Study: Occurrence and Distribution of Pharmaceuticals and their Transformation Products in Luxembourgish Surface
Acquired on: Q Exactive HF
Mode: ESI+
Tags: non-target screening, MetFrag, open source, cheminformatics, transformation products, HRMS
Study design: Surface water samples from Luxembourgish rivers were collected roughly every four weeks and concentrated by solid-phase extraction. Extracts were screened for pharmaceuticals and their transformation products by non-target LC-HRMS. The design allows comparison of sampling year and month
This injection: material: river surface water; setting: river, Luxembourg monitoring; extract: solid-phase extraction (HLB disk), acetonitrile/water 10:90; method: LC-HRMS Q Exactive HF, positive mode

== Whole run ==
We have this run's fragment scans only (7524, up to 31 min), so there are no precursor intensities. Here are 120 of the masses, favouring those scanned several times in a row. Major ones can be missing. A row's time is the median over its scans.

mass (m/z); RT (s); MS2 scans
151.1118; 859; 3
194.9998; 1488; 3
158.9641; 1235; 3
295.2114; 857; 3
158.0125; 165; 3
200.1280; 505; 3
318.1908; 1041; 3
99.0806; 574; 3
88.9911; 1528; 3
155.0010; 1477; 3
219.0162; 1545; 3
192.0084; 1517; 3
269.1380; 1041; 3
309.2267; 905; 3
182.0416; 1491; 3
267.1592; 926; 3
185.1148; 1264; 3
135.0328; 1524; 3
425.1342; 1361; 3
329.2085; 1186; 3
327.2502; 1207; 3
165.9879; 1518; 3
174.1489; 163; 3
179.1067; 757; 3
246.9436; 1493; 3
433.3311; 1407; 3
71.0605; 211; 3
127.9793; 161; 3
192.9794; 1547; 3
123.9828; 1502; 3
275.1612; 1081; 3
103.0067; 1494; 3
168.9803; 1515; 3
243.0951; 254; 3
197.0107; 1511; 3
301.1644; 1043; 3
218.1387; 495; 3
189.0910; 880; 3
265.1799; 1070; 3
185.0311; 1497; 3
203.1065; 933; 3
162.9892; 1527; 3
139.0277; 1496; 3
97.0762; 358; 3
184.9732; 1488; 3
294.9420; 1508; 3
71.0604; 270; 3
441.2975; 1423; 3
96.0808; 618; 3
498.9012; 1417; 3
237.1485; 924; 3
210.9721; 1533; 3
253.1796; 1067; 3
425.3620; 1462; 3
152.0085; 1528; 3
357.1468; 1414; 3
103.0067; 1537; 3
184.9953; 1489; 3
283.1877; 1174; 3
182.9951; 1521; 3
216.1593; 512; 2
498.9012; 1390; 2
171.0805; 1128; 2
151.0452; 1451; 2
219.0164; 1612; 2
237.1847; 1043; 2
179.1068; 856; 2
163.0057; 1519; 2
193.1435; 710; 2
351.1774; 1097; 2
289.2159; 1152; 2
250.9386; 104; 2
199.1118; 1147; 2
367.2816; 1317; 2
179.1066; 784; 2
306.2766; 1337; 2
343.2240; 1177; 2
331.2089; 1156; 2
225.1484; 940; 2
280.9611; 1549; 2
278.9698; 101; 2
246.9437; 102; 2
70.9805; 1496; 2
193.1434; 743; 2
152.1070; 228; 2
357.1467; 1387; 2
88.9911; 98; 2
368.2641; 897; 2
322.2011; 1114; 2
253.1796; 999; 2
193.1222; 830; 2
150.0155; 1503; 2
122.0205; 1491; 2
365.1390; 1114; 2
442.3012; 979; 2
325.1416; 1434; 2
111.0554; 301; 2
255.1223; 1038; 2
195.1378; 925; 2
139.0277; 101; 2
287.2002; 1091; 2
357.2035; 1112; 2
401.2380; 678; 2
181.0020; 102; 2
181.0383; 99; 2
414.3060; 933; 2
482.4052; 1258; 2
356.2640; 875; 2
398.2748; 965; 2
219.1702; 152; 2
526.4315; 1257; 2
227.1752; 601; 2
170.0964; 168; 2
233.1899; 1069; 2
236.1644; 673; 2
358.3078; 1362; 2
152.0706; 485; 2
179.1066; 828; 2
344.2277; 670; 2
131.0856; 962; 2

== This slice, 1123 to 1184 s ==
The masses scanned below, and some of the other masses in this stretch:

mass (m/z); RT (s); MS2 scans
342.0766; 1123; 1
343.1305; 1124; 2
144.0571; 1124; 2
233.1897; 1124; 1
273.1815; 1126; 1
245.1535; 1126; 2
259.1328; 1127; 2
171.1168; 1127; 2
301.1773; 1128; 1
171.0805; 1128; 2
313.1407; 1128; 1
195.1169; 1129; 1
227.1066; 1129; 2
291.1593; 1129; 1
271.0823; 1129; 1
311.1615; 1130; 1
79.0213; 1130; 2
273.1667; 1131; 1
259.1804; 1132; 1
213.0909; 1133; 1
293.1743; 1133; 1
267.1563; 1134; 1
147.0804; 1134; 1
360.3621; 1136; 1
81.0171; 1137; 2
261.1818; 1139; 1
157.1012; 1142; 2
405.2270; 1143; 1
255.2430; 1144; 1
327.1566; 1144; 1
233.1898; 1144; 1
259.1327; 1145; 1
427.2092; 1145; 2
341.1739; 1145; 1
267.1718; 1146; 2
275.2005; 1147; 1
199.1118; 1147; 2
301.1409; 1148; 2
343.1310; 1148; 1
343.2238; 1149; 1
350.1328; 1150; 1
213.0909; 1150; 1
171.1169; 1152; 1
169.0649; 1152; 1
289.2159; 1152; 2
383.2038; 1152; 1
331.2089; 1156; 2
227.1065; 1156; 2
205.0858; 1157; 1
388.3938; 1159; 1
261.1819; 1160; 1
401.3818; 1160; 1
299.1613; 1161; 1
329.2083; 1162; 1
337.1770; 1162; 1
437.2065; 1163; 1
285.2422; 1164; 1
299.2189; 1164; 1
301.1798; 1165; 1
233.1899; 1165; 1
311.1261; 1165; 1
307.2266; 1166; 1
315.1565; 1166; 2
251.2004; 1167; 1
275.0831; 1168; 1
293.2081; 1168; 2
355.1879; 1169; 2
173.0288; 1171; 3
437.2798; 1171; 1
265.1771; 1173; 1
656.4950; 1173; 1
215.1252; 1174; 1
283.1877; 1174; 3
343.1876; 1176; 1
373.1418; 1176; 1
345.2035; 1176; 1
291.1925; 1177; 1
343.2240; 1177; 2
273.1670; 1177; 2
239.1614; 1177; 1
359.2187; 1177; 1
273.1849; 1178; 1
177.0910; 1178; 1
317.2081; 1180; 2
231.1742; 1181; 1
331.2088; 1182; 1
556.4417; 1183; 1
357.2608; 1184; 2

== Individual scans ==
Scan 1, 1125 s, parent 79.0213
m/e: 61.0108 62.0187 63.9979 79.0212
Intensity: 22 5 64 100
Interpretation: Best structure, with high confidence: Dimethyl sulfoxide, C[S+](C)[O-] (C2H6OS, [M+H]+).
Chance of each structure for C2H6OS [M+H]+:
- Dimethyl sulfoxide, C[S+](C)[O-]: 0.90
- other: 0.10
Peak assignments:
- m/z 61.0108 C2H5S+ (H2O lost)
- m/z 79.0212 C2H7OS+ precursor

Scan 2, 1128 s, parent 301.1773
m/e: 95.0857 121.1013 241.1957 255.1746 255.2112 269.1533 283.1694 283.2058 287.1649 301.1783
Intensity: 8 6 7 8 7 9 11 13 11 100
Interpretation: Small ions: 121.1013 C9H13+, 95.0857 C7H11+. Formula: undetermined. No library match.

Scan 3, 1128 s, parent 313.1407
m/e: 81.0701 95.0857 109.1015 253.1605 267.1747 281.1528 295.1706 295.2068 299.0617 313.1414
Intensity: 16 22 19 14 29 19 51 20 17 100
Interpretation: Small ions: 109.1015 C8H13+, 95.0857 C7H11+, 81.0701 C6H9+. Formula: undetermined. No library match.

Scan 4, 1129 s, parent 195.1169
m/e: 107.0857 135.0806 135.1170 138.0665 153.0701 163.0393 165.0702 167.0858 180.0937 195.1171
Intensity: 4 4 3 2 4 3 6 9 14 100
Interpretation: Ion formula C15H15+; adduct and structure open.
Peak assignments:
- m/z 107.0857 C8H11+ (C7H4 lost)
- m/z 153.0701 C12H9+ (C3H6 lost)
- m/z 165.0702 C13H9+ (C2H6 lost)
- m/z 167.0858 C13H11+ (C2H4 lost)
- m/z 180.0937 C14H12+•
- m/z 195.1171 C15H15+ precursor

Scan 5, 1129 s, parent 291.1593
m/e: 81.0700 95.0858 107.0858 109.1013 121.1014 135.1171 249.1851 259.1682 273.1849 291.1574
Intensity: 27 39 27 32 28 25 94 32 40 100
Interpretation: Tentative composition C17H23O4+. This scan alone may not settle the call.
Peak assignments:
- m/z 81.0700 C6H9+
- m/z 95.0858 C7H11+
- m/z 107.0858 C8H11+
- m/z 109.1013 C8H13+
- m/z 121.1014 C9H13+
- m/z 135.1171 C10H15+
- m/z 291.1574 C17H23O4+ precursor

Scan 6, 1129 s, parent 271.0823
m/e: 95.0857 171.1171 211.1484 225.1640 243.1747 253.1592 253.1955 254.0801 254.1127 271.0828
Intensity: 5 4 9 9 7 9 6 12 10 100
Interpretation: Small ions: 95.0857 C7H11+. Formula: undetermined. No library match.

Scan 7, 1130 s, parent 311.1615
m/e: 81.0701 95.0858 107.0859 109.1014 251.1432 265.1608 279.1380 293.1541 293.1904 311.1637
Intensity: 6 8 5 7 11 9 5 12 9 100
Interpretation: Ion formula C18H24NaO3+; adduct and structure open. Another ion of the same compound would help confirm this.
Peak assignments:
- m/z 81.0701 C6H9+
- m/z 95.0858 C7H11+
- m/z 107.0859 C8H11+
- m/z 109.1014 C8H13+
- m/z 251.1432 C18H19O+
- m/z 311.1637 C18H24NaO3+ precursor

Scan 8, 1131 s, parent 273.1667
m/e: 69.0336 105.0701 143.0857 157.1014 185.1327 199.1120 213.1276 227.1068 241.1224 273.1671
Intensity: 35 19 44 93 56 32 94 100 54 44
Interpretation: Small ions: 157.1014 C12H13+, 143.0857 C11H11+, 105.0701 C8H9+, 69.0336 C4H5O+. Formula: undetermined. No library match.

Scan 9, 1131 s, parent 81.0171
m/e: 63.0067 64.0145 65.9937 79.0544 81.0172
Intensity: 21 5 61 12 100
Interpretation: Losses from the precursor: H2O to 63.0067. Formula: undetermined. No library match.

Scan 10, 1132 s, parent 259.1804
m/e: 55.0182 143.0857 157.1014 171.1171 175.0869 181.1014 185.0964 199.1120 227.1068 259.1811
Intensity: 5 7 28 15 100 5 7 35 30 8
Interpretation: Tentative composition C16H23N2O+.
Chance of each structure for C16H22N2O [M+H]+:
- CCC(C)C(C)Nc1cc(OC)cc2cccnc12 (in silico): 0.13
- other: 0.87
Peak assignments:
- m/z 55.0182 C3H3O+
- m/z 143.0857 C11H11+
- m/z 157.1014 C12H13+
- m/z 171.1171 C13H15+ (C3H8N2O lost)
- m/z 175.0869 C10H11N2O+ (C6H12 lost)
- m/z 181.1014 C14H13+
- m/z 185.0964 C13H13O+ (C3H10N2 lost)
- m/z 199.1120 C14H15O+ (C2H8N2 lost)
- m/z 259.1811 C16H23N2O+ precursor

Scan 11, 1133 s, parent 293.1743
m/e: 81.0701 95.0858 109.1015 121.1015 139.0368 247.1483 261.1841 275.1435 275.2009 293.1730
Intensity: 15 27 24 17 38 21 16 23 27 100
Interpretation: Small ions: 121.1015 C9H13+, 109.1015 C8H13+, 95.0858 C7H11+, 81.0701 C6H9+. Formula: undetermined. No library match.

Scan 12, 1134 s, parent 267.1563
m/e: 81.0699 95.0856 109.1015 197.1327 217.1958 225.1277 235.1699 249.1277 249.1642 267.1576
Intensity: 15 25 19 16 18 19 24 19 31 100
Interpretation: Tentative composition C13H24NaO4+. Another ion of the same compound would help confirm this.

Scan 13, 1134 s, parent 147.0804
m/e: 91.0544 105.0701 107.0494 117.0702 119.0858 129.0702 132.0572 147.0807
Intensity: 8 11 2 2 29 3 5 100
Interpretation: Ion formula C10H11O+; adduct and structure open.
Peak assignments:
- m/z 91.0544 C7H7+ (C3H4O lost)
- m/z 105.0701 C8H9+ (C2H2O lost)
- m/z 107.0494 C7H7O+ (C3H4 lost)
- m/z 117.0702 C9H9+ (CH2O lost)
- m/z 119.0858 C9H11+ (CO lost)
- m/z 129.0702 C10H9+ (H2O lost)
- m/z 132.0572 C9H8O+•
- m/z 147.0807 C10H11O+ precursor

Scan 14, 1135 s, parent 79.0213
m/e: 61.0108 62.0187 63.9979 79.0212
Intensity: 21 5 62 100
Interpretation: Best structure, with high confidence: Dimethyl sulfoxide, C[S+](C)[O-] (C2H6OS, [M+H]+).
Chance of each structure for C2H6OS [M+H]+:
- Dimethyl sulfoxide, C[S+](C)[O-]: 0.90
- other: 0.10
Peak assignments:
- m/z 61.0108 C2H5S+ (H2O lost)
- m/z 79.0212 C2H7OS+ precursor

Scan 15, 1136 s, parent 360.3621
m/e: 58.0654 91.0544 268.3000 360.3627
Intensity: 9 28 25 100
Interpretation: Cetalkonium, CCCCCCCCCCCCCCCC[N+](C)(C)Cc1ccccc1 or a close isomer (C25H46N, [M]+). Class: Benzene and substituted derivatives.
Peak assignments:
- m/z 58.0654 C3H8N+
- m/z 91.0544 C7H7+
- m/z 268.3000 C18H38N+ (C7H8 lost)
- m/z 360.3627 C25H46N+ precursor

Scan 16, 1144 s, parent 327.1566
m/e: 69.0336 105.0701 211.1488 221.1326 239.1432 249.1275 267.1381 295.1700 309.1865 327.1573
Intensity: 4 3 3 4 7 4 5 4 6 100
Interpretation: Likely formula C18H24O4 ([M+Na]+, ion C18H24NaO4+).
Chance of each structure for C18H24O4 [M+Na]+:
- Estetrol, CC12CCC3c4ccc(O)cc4CCC3C1C(O)C(O)C2O: 0.15
- CC12CCC3c4ccc(O)cc4CC(O)C3C1CC(O)C2O: 0.05
- CC(C)C12OC1C=C1C3(C)CCC(O)CC3CC3OC13C2=O: 0.03
- other: 0.77
Peak assignments:
- m/z 69.0336 C4H5O+
- m/z 105.0701 C8H9+
- m/z 211.1488 C16H19+
- m/z 221.1326 C17H17+
- m/z 239.1432 C17H19O+
- m/z 249.1275 C18H17O+
- m/z 267.1381 C18H19O2+
- m/z 327.1573 C18H24NaO4+ precursor

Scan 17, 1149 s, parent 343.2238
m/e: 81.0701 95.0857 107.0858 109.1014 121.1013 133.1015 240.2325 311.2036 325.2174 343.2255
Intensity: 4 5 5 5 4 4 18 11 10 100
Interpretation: Tentative composition C20H32NaO3+. Another ion of the same compound would help confirm this.
Peak assignments:
- m/z 81.0701 C6H9+
- m/z 95.0857 C7H11+
- m/z 107.0858 C8H11+
- m/z 109.1014 C8H13+
- m/z 121.1013 C9H13+
- m/z 133.1015 C10H13+
- m/z 343.2255 C20H32NaO3+ precursor

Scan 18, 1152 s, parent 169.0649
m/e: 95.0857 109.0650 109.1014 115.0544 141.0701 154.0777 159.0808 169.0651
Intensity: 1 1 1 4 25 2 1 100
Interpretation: Ion formula C12H9O+; adduct and structure open.
Peak assignments:
- m/z 115.0544 C9H7+ (C3H2O lost)
- m/z 141.0701 C11H9+ (CO lost)
- m/z 169.0651 C12H9O+ precursor

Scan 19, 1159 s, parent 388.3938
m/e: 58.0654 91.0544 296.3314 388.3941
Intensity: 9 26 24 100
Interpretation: Ion formula C27H50N+; adduct and structure open.
Peak assignments:
- m/z 58.0654 C3H8N+
- m/z 91.0544 C7H7+
- m/z 296.3314 C20H42N+ (C7H8 lost)
- m/z 388.3941 C27H50N+ precursor

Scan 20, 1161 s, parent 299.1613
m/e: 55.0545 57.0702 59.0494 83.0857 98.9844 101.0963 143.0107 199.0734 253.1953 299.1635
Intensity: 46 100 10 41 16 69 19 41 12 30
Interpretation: Ion formula C12H28O6P+; adduct and structure open.
Peak assignments:
- m/z 55.0545 C4H7+
- m/z 57.0702 C4H9+
- m/z 59.0494 C3H7O+
- m/z 83.0857 C6H11+
- m/z 98.9844 H4O4P+
- m/z 101.0963 C6H13O+
- m/z 143.0107 C2H8O5P+
- m/z 199.0734 C6H16O5P+
- m/z 299.1635 C12H28O6P+ precursor

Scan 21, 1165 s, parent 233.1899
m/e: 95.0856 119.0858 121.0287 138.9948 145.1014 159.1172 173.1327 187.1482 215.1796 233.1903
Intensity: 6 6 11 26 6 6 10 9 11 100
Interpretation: Ion formula C16H25O+; adduct and structure open.
Peak assignments:
- m/z 95.0856 C7H11+
- m/z 119.0858 C9H11+
- m/z 145.1014 C11H13+ (C5H12O lost)
- m/z 159.1172 C12H15+ (C4H10O lost)
- m/z 173.1327 C13H17+ (C3H8O lost)
- m/z 187.1482 C14H19+ (C2H6O lost)
- m/z 215.1796 C16H23+ (H2O lost)
- m/z 233.1903 C16H25O+ precursor

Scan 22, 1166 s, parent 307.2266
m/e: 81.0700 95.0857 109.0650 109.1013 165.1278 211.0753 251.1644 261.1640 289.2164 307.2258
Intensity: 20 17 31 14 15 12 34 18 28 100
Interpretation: Ion formula C19H31O3+; adduct and structure open.
Peak assignments:
- m/z 81.0700 C6H9+
- m/z 95.0857 C7H11+
- m/z 109.0650 C7H9O+
- m/z 109.1013 C8H13+
- m/z 165.1278 C11H17O+
- m/z 251.1644 C15H23O3+ (C4H8 lost)
- m/z 289.2164 C19H29O2+ (H2O lost)
- m/z 307.2258 C19H31O3+ precursor

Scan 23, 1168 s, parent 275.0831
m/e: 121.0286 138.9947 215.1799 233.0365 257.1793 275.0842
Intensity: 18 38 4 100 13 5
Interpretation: Likely formula C16H15ClO2 ([M+H]+, ion C16H16ClO2+).
Peak assignments:
- m/z 121.0286 C7H5O2+
- m/z 138.9947 C7H4ClO+
- m/z 233.0365 C13H10ClO2+ (C3H6 lost)
- m/z 275.0842 C16H16ClO2+ precursor

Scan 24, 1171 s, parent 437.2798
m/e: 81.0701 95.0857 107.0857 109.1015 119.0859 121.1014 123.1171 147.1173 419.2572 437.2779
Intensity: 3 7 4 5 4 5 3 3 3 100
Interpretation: Tentative composition C27H37N2O3+. This scan alone may not settle the call.
Peak assignments:
- m/z 81.0701 C6H9+
- m/z 95.0857 C7H11+
- m/z 107.0857 C8H11+
- m/z 109.1015 C8H13+
- m/z 119.0859 C9H11+
- m/z 121.1014 C9H13+
- m/z 123.1171 C9H15+
- m/z 147.1173 C11H15+
- m/z 437.2779 C27H37N2O3+ precursor

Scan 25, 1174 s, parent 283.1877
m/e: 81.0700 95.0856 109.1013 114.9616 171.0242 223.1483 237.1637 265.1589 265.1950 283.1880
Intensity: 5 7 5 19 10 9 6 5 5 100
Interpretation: Small ions: 81.0700 C6H9+. Formula: undetermined. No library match.

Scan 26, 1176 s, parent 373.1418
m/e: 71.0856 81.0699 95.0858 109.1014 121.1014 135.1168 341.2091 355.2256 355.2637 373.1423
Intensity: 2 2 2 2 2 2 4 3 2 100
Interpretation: Small ions: 135.1168 C10H15+, 121.1014 C9H13+, 109.1014 C8H13+, 95.0858 C7H11+, 81.0699 C6H9+, 71.0856 C5H11+. Formula: undetermined. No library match.

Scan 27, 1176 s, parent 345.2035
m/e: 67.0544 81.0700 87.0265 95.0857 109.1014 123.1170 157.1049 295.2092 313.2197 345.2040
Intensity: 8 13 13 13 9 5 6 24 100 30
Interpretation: Ion formula C19H30NaO4+; adduct and structure open. This scan alone may not settle the call. Much of the strong signal is not assigned to this ion.

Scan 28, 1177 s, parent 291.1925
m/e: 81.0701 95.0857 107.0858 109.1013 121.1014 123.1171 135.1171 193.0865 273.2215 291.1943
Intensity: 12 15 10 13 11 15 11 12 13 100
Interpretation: Tentative composition C16H28NaO3+. Another ion of the same compound would help confirm this.
Peak assignments:
- m/z 81.0701 C6H9+
- m/z 95.0857 C7H11+
- m/z 107.0858 C8H11+
- m/z 109.1013 C8H13+
- m/z 121.1014 C9H13+
- m/z 123.1171 C9H15+
- m/z 135.1171 C10H15+
- m/z 291.1943 C16H28NaO3+ precursor

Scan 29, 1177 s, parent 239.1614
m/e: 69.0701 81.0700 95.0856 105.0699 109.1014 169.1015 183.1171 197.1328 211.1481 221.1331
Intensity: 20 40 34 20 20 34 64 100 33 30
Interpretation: Small ions: 69.0701 C5H9+. Formula: undetermined. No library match.

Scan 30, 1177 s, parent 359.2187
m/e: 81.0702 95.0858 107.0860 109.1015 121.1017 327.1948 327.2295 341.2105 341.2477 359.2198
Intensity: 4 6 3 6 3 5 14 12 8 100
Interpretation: Likely formula C20H32O4 ([M+Na]+, ion C20H32NaO4+).
Peak assignments:
- m/z 81.0702 C6H9+
- m/z 95.0858 C7H11+
- m/z 107.0860 C8H11+
- m/z 109.1015 C8H13+
- m/z 121.1017 C9H13+
- m/z 327.1948 C19H28NaO3+ (CH4O lost)
- m/z 341.2105 C20H30NaO3+ (H2O lost)
- m/z 359.2198 C20H32NaO4+ precursor

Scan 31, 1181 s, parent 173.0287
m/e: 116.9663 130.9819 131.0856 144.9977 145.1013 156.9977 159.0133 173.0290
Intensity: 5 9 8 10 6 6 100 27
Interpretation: Formula: undetermined. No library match.

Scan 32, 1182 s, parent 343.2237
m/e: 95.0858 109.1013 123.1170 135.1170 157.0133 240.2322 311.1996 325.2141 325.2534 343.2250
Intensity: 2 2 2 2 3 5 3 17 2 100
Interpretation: Tentative composition C20H32NaO3+. Class: Prenol lipids.
Peak assignments:
- m/z 95.0858 C7H11+
- m/z 109.1013 C8H13+
- m/z 123.1170 C9H15+
- m/z 135.1170 C10H15+
- m/z 311.1996 C19H28NaO2+ (CH4O lost)
- m/z 325.2141 C20H30NaO2+ (H2O lost)
- m/z 343.2250 C20H32NaO3+ precursor

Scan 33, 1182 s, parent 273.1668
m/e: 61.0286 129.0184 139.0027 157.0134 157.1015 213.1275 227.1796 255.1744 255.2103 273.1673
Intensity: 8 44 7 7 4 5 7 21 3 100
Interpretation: Small ions: 157.1015 C12H13+, 61.0286 C2H5O2+. Formula: undetermined. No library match.

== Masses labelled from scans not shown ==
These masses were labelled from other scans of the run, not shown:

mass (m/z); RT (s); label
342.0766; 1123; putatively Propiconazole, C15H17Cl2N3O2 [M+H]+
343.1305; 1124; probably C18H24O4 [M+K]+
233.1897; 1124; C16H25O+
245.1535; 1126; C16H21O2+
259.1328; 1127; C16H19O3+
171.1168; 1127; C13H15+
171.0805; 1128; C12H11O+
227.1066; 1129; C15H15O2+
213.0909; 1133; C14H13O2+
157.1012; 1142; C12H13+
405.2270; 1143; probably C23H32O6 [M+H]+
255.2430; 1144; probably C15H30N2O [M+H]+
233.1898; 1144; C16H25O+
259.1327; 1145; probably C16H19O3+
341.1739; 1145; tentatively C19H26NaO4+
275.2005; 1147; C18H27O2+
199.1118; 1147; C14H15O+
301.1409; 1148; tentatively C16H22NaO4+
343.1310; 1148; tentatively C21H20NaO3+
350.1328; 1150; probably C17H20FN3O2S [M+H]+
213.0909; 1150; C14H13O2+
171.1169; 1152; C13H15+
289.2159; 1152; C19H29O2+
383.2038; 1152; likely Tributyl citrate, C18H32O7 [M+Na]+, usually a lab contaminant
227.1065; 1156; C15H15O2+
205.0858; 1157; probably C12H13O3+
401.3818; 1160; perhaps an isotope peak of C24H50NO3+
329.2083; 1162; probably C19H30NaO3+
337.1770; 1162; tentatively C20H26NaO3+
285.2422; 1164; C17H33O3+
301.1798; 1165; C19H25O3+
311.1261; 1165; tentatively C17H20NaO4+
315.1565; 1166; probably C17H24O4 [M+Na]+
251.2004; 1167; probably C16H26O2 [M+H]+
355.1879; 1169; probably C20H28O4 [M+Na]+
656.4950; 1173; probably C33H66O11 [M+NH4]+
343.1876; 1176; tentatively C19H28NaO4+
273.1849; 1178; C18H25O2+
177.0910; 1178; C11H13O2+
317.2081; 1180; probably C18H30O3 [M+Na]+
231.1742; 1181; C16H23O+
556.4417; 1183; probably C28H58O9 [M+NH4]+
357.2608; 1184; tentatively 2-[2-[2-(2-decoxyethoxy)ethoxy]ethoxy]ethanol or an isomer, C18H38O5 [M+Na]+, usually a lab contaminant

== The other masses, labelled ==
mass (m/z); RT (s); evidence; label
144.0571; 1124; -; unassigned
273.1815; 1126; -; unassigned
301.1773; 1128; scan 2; unassigned
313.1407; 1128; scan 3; unassigned
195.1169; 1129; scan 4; C15H15+
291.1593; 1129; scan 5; tentatively C17H23O4+
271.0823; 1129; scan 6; unassigned
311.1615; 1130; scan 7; probably C18H24NaO3+
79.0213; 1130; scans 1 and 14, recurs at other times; Dimethyl sulfoxide, C2H6OS [M+H]+, usually a lab contaminant (perhaps background, or a peak's tail)
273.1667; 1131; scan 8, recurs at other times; unassigned (perhaps background, or a peak's tail)
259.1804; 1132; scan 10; tentatively C16H23N2O+
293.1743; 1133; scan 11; unassigned
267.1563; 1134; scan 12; tentatively C13H24NaO4+
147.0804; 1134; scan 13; C10H11O+
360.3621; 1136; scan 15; Cetalkonium or an isomer, C25H46N [M]+, usually a lab contaminant
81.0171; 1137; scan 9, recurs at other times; unassigned (perhaps background, or a peak's tail)
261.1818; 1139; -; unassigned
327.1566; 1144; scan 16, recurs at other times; probably C18H24O4 [M+Na]+ (perhaps background, or a peak's tail)
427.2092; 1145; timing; probably [M+Na]+ of the molecule that gives 405.2270 (C23H32O6)
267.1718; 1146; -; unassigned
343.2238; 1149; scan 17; tentatively C20H32NaO3+
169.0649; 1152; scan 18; C12H9O+
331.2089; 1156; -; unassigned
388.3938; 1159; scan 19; C27H50N+
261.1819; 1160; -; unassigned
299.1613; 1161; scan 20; C12H28O6P+
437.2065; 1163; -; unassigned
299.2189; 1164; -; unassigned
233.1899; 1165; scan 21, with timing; probably [M+H-H2O]+ of the molecule that gives 251.2004 (C16H26O2)
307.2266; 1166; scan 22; C19H31O3+
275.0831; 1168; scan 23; probably C16H15ClO2 [M+H]+
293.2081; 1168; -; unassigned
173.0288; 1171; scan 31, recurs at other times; unassigned (perhaps background, or a peak's tail)
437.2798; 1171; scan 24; tentatively C27H37N2O3+
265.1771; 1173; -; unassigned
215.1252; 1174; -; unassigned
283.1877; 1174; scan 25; unassigned
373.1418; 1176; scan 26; unassigned
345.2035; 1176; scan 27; probably C19H30NaO4+ (the spectrum may be mixed)
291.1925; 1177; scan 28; tentatively C16H28NaO3+
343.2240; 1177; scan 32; tentatively C20H32NaO3+
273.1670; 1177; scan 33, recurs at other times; unassigned (perhaps background, or a peak's tail)
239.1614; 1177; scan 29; unassigned
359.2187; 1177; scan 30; probably C20H32O4 [M+Na]+
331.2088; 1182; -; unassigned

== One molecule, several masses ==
- At 1143 s, 2 masses probably come from one molecule, C23H32O6: 405.2270 [M+H]+ and 427.2092 [M+Na]+.
- At 1167 s, 2 masses probably come from one molecule, C16H26O2: 251.2004 [M+H]+ and 233.1899 [M+H-H2O]+.